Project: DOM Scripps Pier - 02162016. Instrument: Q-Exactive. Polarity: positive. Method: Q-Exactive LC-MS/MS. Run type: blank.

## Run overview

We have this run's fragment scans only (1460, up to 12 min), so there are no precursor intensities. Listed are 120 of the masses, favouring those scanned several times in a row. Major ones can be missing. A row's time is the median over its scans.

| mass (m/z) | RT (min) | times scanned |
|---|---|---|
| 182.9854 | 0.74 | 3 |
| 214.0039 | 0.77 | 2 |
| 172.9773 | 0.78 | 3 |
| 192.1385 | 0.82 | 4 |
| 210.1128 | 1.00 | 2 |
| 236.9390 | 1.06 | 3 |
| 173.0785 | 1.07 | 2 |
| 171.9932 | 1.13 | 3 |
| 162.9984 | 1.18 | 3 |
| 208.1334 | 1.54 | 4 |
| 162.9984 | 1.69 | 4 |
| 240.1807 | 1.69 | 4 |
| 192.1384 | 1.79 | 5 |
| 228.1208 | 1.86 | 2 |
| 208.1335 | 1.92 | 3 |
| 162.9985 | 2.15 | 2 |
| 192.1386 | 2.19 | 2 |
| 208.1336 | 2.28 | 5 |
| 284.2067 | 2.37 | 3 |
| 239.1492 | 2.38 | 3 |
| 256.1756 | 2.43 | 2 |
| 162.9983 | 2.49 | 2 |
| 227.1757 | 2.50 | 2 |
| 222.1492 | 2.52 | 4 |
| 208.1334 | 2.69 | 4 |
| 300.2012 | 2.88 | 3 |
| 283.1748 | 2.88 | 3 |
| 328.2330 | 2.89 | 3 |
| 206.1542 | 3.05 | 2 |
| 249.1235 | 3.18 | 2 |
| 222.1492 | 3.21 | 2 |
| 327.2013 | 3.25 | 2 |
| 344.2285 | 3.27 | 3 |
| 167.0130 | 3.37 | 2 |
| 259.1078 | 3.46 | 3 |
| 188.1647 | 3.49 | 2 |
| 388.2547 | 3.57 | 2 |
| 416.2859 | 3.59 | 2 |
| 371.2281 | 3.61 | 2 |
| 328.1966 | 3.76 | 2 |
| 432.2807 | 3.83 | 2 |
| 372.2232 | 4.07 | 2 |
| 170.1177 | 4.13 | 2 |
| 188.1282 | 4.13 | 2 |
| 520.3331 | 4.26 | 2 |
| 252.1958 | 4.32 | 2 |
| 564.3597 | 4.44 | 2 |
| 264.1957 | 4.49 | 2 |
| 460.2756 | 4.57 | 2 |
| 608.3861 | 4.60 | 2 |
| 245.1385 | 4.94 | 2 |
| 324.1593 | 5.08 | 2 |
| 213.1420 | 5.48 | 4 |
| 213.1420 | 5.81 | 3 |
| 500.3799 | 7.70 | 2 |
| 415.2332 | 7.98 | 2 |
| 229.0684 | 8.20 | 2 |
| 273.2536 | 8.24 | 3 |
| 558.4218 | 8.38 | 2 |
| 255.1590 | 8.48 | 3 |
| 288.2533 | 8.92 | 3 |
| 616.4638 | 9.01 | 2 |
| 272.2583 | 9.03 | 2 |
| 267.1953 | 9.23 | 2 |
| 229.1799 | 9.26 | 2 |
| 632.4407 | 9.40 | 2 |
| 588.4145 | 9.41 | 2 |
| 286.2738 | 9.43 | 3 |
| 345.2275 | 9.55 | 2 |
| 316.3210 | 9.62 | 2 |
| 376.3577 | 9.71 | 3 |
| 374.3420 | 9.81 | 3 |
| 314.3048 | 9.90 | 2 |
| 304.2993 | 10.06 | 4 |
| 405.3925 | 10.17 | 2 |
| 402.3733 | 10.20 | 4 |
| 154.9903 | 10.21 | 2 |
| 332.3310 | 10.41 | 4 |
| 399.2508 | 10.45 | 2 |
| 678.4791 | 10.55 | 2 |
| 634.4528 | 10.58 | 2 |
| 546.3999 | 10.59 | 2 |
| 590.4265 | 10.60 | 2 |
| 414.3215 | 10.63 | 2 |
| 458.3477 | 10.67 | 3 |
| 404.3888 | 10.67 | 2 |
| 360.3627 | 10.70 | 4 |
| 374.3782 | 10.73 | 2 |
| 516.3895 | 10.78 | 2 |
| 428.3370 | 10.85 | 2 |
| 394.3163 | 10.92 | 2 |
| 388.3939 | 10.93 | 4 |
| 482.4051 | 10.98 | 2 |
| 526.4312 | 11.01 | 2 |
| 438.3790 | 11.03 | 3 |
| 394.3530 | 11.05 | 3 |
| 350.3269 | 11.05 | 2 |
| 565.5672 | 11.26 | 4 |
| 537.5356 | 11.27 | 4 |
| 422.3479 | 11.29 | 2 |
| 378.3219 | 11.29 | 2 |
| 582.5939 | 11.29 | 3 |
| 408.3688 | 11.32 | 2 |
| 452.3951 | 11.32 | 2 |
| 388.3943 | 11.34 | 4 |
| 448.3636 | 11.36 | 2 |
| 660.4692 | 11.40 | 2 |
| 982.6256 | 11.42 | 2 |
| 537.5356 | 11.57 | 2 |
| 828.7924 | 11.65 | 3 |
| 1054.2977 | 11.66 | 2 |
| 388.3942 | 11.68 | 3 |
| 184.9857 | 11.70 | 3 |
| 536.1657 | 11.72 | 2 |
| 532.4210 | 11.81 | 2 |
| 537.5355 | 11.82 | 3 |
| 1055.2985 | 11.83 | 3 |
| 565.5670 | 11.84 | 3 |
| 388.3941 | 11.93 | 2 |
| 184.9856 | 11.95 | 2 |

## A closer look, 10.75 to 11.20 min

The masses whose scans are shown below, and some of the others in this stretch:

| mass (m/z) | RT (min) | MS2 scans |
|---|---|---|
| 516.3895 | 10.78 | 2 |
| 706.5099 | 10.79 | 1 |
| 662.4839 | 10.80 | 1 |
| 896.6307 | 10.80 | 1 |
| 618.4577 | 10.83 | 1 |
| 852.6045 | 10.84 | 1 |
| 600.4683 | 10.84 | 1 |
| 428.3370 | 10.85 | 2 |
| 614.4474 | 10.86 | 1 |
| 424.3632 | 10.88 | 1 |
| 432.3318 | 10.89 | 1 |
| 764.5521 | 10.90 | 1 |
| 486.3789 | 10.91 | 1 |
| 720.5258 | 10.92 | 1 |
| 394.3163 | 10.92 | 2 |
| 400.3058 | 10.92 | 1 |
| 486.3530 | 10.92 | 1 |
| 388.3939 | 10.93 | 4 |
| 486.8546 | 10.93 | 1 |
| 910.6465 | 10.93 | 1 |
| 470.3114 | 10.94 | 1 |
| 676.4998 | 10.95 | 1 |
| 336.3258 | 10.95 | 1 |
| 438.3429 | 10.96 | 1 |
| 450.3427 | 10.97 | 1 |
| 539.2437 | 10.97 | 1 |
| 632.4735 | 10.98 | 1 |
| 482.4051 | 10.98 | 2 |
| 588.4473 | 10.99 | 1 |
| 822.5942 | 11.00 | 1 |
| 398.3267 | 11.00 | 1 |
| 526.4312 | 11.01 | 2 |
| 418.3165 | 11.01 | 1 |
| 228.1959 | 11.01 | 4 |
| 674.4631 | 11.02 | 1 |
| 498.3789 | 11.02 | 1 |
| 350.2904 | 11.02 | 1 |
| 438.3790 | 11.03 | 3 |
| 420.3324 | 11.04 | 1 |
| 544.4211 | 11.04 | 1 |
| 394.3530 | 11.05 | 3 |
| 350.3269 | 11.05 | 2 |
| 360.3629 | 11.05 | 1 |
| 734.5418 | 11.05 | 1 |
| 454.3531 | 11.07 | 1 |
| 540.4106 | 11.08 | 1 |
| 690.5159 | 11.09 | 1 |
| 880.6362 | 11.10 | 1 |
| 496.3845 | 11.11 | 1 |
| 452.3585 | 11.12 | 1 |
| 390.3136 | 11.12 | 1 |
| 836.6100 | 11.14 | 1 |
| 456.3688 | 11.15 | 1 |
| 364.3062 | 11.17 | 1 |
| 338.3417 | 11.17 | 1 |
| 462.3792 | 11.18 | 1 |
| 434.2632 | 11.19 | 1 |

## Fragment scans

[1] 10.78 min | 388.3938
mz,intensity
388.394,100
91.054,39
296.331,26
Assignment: N-Benzyldimethylstearyl ammonium, CCCCCCCCCCCCCCCCCC[N+](C)(C)Cc1ccccc1 or a close isomer (C27H50N, [M]+).

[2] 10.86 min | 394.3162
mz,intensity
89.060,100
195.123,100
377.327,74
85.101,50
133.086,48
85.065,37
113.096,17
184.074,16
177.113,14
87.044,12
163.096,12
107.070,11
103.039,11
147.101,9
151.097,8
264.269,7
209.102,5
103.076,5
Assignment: Fragment formulas: 195.123 C8H19O5+, 89.060 C4H9O2+, 85.101 C6H13+. C20H44NO6+; most likely C20H40O6 as [M+NH4]+. No structure assigned.

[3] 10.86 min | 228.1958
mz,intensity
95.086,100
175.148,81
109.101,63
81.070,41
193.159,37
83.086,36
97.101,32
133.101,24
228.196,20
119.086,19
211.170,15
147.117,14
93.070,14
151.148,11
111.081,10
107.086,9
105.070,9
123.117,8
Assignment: Assigned product ions: 193.159 C13H21O+, 175.148 C13H19+, 109.101 C8H13+, 95.086 C7H11+, 83.086 C6H11+, 81.070 C6H9+. Ion formula C13H26NO2+; adduct and structure open.

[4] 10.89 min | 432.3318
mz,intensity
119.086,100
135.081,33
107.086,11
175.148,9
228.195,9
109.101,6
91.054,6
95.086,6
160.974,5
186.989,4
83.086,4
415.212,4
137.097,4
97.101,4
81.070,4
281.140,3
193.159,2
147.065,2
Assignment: Peaks explained: 228.195 C13H26NO2+, 175.148 C13H19+, 135.081 C9H11O+, 119.086 C9H11+, 109.101 C8H13+, 107.086 C8H11+. Ion formula C23H46NO6+; adduct and structure open.

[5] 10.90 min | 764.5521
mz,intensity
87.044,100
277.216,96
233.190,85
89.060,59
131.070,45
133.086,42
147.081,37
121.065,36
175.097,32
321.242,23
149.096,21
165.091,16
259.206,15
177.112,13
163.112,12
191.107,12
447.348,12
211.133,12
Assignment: Peaks explained: 277.216 C18H29O2+, 233.190 C16H25O+, 89.060 C4H9O2+, 87.044 C4H7O2+. C40H78NO12+; most likely C40H74O12 as [M+NH4]+. No structure assigned.

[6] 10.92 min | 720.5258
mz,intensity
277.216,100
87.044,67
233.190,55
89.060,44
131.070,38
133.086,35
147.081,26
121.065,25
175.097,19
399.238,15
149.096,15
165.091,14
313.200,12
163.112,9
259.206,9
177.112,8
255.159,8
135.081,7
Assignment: Peaks explained: 277.216 C18H29O2+, 87.044 C4H7O2+. C38H74NO11+; most likely C38H70O11 as [M+NH4]+. No structure assigned.

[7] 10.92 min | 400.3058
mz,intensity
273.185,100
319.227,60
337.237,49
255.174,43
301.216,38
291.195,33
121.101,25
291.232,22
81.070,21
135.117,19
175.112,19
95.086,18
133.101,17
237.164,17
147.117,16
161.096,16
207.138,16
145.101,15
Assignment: Fragments: 337.237 C20H33O4+, 319.227 C20H31O3+, 301.216 C20H29O2+, 121.101 C9H13+. C22H42NO5+; most likely C22H38O5 as [M+NH4]+. No structure assigned.

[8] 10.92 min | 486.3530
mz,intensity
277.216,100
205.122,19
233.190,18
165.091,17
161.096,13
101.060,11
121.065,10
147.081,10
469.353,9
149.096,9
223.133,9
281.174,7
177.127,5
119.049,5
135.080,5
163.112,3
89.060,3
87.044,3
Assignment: By mass alone: 149.096 C10H13O+, 121.065 C8H9O+, 101.060 C5H9O2+. Formula candidates: C25H48N3O6+, score 0.09.

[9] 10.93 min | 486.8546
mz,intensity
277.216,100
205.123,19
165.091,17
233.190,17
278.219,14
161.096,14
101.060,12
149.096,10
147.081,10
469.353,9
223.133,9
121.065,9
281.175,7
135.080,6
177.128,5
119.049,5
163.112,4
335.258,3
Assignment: By mass alone: 149.096 C10H13O+, 135.080 C9H11O+, 121.065 C8H9O+, 101.060 C5H9O2+.

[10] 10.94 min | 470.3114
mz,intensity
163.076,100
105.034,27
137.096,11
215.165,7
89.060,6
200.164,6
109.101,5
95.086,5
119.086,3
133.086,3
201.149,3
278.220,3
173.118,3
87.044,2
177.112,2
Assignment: Formula candidates: C25H44NO7+, score 0.84. If C25H44NO7+: assigned ions: 163.076 C10H11O2+, 137.096 C9H13O+, 105.034 C7H5O+.

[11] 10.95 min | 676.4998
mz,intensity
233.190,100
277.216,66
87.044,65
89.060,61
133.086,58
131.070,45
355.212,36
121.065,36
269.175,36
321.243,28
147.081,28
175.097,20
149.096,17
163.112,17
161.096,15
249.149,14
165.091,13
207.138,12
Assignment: C36H70NO10+; most likely C36H66O10 as [M+NH4]+. No structure assigned.
Structure candidates for C36H66O10 [M+NH4]+, most likely first: CCCCCCCCCCCCc1ccc(OCCOCCOCCOCCOCCOCCOCCOCCOCCO)cc1 (0.07); CCCCOCCOCCOCCOCCOCCOCCOCCOCCOCCOc1ccc(C(C)(C)CC(C)(C)C)cc1 (in silico) (0.05); CCCCCCCCc1ccc(OCCOCCOCCOCCOCCOCCOCCOCCOCCOCCCC)cc1 (0.04); none of these (0.84)

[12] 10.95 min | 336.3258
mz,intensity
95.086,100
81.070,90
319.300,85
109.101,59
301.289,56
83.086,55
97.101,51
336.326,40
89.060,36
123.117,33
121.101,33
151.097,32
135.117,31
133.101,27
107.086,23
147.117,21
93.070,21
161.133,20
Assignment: Peaks explained: 319.300 C22H39O+, 95.086 C7H11+, 81.070 C6H9+. Ion formula C22H42NO+; adduct and structure open.

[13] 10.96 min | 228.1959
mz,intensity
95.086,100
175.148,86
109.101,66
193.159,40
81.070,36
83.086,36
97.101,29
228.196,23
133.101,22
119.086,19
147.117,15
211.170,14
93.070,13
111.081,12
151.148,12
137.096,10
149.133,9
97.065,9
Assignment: Fragment formulas: 175.148 C13H19+, 109.101 C8H13+, 95.086 C7H11+. Ion formula C13H26NO2+; adduct and structure open.

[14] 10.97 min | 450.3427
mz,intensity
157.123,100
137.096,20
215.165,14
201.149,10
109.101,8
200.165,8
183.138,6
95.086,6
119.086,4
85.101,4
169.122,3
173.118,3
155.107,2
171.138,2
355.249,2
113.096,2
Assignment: Fragment formulas: 215.165 C12H23O3+, 157.123 C9H17O2+, 137.096 C9H13O+. Ion formula probably C23H48NO7+.

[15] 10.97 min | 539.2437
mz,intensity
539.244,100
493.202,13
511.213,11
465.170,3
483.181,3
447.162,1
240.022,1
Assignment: Precursor loses C2H4 to 511.213, C2H6O to 493.202, C4H8 to 483.181. Formula candidates: C34H35O6+, score 0.79. The first would be C34H34O6 as [M+H]+. If C34H35O6+: fragment formulas: 511.213 C32H31O6+, 493.202 C32H29O5+.

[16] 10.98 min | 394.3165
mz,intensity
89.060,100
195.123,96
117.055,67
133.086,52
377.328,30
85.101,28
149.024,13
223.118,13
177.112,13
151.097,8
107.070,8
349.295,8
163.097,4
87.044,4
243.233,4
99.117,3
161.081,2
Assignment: Assigned product ions: 195.123 C8H19O5+, 117.055 C5H9O3+, 89.060 C4H9O2+. C20H44NO6+; most likely C20H40O6 as [M+NH4]+. No structure assigned. Class: Carboxylic acids and derivatives.
Structure candidates for C20H40O6 [M+NH4]+, most likely first: CCCCCCCCCCCOCCOCCOCCOCC(=O)OC (in silico) (0.12); none of these (0.88)

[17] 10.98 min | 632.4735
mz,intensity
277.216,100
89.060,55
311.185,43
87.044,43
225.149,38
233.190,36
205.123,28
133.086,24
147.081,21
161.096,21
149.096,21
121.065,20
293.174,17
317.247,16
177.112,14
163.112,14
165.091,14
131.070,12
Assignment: Assigned product ions: 311.185 C17H27O5+, 277.216 C18H29O2+, 87.044 C4H7O2+. C34H66NO9+; most likely C34H62O9 as [M+NH4]+. No structure assigned.

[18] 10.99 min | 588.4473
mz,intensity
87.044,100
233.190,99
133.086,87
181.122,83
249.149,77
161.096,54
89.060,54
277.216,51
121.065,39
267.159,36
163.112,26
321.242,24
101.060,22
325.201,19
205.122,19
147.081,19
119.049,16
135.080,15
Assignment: Peaks explained: 277.216 C18H29O2+, 249.149 C15H21O3+, 233.190 C16H25O+, 181.122 C11H17O2+, 161.096 C11H13O+, 87.044 C4H7O2+. C32H62NO8+; most likely C32H58O8 as [M+NH4]+. No structure assigned.
Structure candidates for C32H58O8 [M+NH4]+, most likely first: CCCCOCCOCCOCCOCCOCCOCCOCCOc1ccc(C(C)(C)CC(C)(C)C)cc1 (in silico) (0.06); CCCCCCCCc1ccc(OCCOCCOCCOCCOCCOCCOCCOCCCC)cc1 (0.04); CCCCCCCCCCCCc1ccc(OCCOCCOCCOCCOCCOCCOCCO)cc1 (0.04); none of these (0.86)

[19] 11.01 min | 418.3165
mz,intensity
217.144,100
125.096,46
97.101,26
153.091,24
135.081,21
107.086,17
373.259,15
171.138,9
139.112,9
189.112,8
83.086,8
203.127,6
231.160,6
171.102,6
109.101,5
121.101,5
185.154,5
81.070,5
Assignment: Assigned ions: 217.144 C11H21O4+, 153.091 C9H13O2+, 125.096 C8H13O+, 97.101 C7H13+. Ion formula C22H44NO6+; adduct and structure open.

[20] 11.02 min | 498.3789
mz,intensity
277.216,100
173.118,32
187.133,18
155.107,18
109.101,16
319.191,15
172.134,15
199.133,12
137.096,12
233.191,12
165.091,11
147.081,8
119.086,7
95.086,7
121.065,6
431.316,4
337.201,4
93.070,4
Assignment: Fragment formulas: 277.216 C18H29O2+, 173.118 C9H17O3+. C28H52NO6+; most likely C28H48O6 as [M+NH4]+. No structure assigned.

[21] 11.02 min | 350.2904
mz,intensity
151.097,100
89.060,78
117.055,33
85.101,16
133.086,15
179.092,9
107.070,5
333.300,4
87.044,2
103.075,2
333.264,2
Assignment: Peaks explained: 179.092 C7H15O5+, 151.097 C6H15O4+, 117.055 C5H9O3+, 85.101 C6H13+. C18H40NO5+; most likely C18H36O5 as [M+NH4]+. No structure assigned.
Structure candidates for C18H36O5 [M+NH4]+, most likely first: CCCCCCCCCCCOCCOCCOCC(=O)OC (in silico) (0.08); CCCCCCCCCCCOCCOCCOCCOC=O (in silico) (0.04); none of these (0.88)

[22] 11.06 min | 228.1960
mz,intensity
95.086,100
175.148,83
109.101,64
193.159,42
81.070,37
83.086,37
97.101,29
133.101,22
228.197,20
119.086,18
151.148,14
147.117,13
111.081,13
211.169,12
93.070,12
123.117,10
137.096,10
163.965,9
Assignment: Assigned ions: 193.159 C13H21O+, 175.148 C13H19+, 109.101 C8H13+, 95.086 C7H11+, 83.086 C6H11+, 81.070 C6H9+. Ion formula C13H26NO2+; adduct and structure open. Class: Fatty Acyls.

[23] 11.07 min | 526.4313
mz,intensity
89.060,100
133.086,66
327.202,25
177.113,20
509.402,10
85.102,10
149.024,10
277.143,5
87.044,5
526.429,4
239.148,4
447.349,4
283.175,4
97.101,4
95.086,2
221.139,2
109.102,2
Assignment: Peaks explained: 327.202 C14H31O8+, 239.148 C10H23O6+, 87.044 C4H7O2+, 85.102 C6H13+. C27H60NO8+; most likely C27H56O8 as [M+NH4]+. No structure assigned. Class: Organooxygen compounds.
Structure candidates for C27H56O8 [M+NH4]+, most likely first: CCCCCCCCCCCCCOCCOCCOCCOCCOCCOCCOCCO (0.19); CCCCCCCCCCCC(C)OCCOCCOCCOCCOCCOCCOCCO (in silico) (0.10); none of these (0.71)

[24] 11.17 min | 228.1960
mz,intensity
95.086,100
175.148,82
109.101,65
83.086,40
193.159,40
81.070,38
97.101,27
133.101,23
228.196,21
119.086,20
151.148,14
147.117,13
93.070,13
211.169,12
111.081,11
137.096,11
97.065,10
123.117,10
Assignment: Assigned ions: 175.148 C13H19+, 95.086 C7H11+. Ion formula C13H26NO2+; adduct and structure open. Class: Fatty Acyls.

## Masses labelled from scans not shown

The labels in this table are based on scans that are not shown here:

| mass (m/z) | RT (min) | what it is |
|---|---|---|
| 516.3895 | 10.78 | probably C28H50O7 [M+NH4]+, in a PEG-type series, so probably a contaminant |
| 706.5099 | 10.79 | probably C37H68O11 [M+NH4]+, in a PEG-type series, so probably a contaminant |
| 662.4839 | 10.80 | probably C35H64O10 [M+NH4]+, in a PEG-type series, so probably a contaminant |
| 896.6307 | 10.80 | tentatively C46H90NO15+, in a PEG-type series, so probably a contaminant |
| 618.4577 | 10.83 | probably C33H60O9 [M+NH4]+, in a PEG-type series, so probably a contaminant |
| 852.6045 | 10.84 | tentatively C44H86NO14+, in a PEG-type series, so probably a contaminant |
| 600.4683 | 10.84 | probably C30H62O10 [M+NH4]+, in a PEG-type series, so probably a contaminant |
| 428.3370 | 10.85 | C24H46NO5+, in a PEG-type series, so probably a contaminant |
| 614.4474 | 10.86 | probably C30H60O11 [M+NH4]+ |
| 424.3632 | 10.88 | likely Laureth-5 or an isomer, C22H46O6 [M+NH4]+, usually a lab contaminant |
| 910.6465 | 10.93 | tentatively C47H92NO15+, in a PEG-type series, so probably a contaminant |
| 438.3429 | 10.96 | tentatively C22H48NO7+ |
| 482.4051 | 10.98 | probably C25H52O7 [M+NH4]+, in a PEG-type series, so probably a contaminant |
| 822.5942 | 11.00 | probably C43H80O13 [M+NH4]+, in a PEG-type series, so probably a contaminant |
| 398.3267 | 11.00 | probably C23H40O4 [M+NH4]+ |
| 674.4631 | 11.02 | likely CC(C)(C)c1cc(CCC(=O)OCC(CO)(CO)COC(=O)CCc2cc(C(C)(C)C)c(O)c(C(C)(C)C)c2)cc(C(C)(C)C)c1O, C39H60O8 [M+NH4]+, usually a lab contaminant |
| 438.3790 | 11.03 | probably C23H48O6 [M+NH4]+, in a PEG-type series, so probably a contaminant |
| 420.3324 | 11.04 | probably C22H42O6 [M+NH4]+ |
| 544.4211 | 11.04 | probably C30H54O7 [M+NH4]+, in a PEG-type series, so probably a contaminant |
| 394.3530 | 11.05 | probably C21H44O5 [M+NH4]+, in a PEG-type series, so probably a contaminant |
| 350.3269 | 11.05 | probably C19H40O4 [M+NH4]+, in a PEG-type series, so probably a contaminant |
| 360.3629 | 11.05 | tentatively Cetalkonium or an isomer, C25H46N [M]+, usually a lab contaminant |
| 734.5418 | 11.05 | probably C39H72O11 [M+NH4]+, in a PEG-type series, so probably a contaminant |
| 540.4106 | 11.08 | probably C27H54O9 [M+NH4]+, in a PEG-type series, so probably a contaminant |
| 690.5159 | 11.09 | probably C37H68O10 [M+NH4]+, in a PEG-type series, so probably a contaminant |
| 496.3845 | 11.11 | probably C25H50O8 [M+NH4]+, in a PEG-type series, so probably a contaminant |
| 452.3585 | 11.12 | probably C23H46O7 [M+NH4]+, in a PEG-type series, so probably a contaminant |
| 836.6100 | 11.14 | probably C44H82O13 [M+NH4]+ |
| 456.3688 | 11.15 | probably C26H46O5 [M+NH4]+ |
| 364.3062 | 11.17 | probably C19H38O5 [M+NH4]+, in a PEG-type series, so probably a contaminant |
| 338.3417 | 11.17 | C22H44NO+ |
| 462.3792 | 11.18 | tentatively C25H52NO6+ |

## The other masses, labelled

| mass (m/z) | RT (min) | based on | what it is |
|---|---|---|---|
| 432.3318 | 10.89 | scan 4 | C23H46NO6+ |
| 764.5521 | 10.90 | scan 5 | probably C40H74O12 [M+NH4]+, in a PEG-type series, so probably a contaminant |
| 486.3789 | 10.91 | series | probably a PEG-type polymer or detergent, in a series with steps of C2H4O |
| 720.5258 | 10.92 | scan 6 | probably C38H70O11 [M+NH4]+, in a PEG-type series, so probably a contaminant |
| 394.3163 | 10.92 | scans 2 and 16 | probably C20H40O6 [M+NH4]+ |
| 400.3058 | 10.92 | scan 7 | probably C22H38O5 [M+NH4]+ |
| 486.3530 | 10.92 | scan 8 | not assigned |
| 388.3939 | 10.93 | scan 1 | N-Benzyldimethylstearyl ammonium or an isomer, C27H50N [M]+, usually a lab contaminant |
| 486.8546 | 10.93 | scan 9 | not assigned |
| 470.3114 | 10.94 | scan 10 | not assigned |
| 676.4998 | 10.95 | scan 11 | probably C36H66O10 [M+NH4]+, in a PEG-type series, so probably a contaminant |
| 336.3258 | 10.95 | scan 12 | C22H42NO+ |
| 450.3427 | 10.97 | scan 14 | tentatively C23H48NO7+ |
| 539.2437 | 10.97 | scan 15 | not assigned |
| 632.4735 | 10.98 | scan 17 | probably C34H62O9 [M+NH4]+, in a PEG-type series, so probably a contaminant |
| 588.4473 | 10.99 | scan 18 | probably C32H58O8 [M+NH4]+, in a PEG-type series, so probably a contaminant |
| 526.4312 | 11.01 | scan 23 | probably C27H56O8 [M+NH4]+, in a PEG-type series, so probably a contaminant |
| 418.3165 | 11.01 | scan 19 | C22H44NO6+ |
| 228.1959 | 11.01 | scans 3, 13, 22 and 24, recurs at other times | C13H26NO2+ (perhaps background, or a peak's tail) |
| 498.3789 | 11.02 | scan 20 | probably C28H48O6 [M+NH4]+ |
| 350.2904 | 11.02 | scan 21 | probably C18H36O5 [M+NH4]+ |
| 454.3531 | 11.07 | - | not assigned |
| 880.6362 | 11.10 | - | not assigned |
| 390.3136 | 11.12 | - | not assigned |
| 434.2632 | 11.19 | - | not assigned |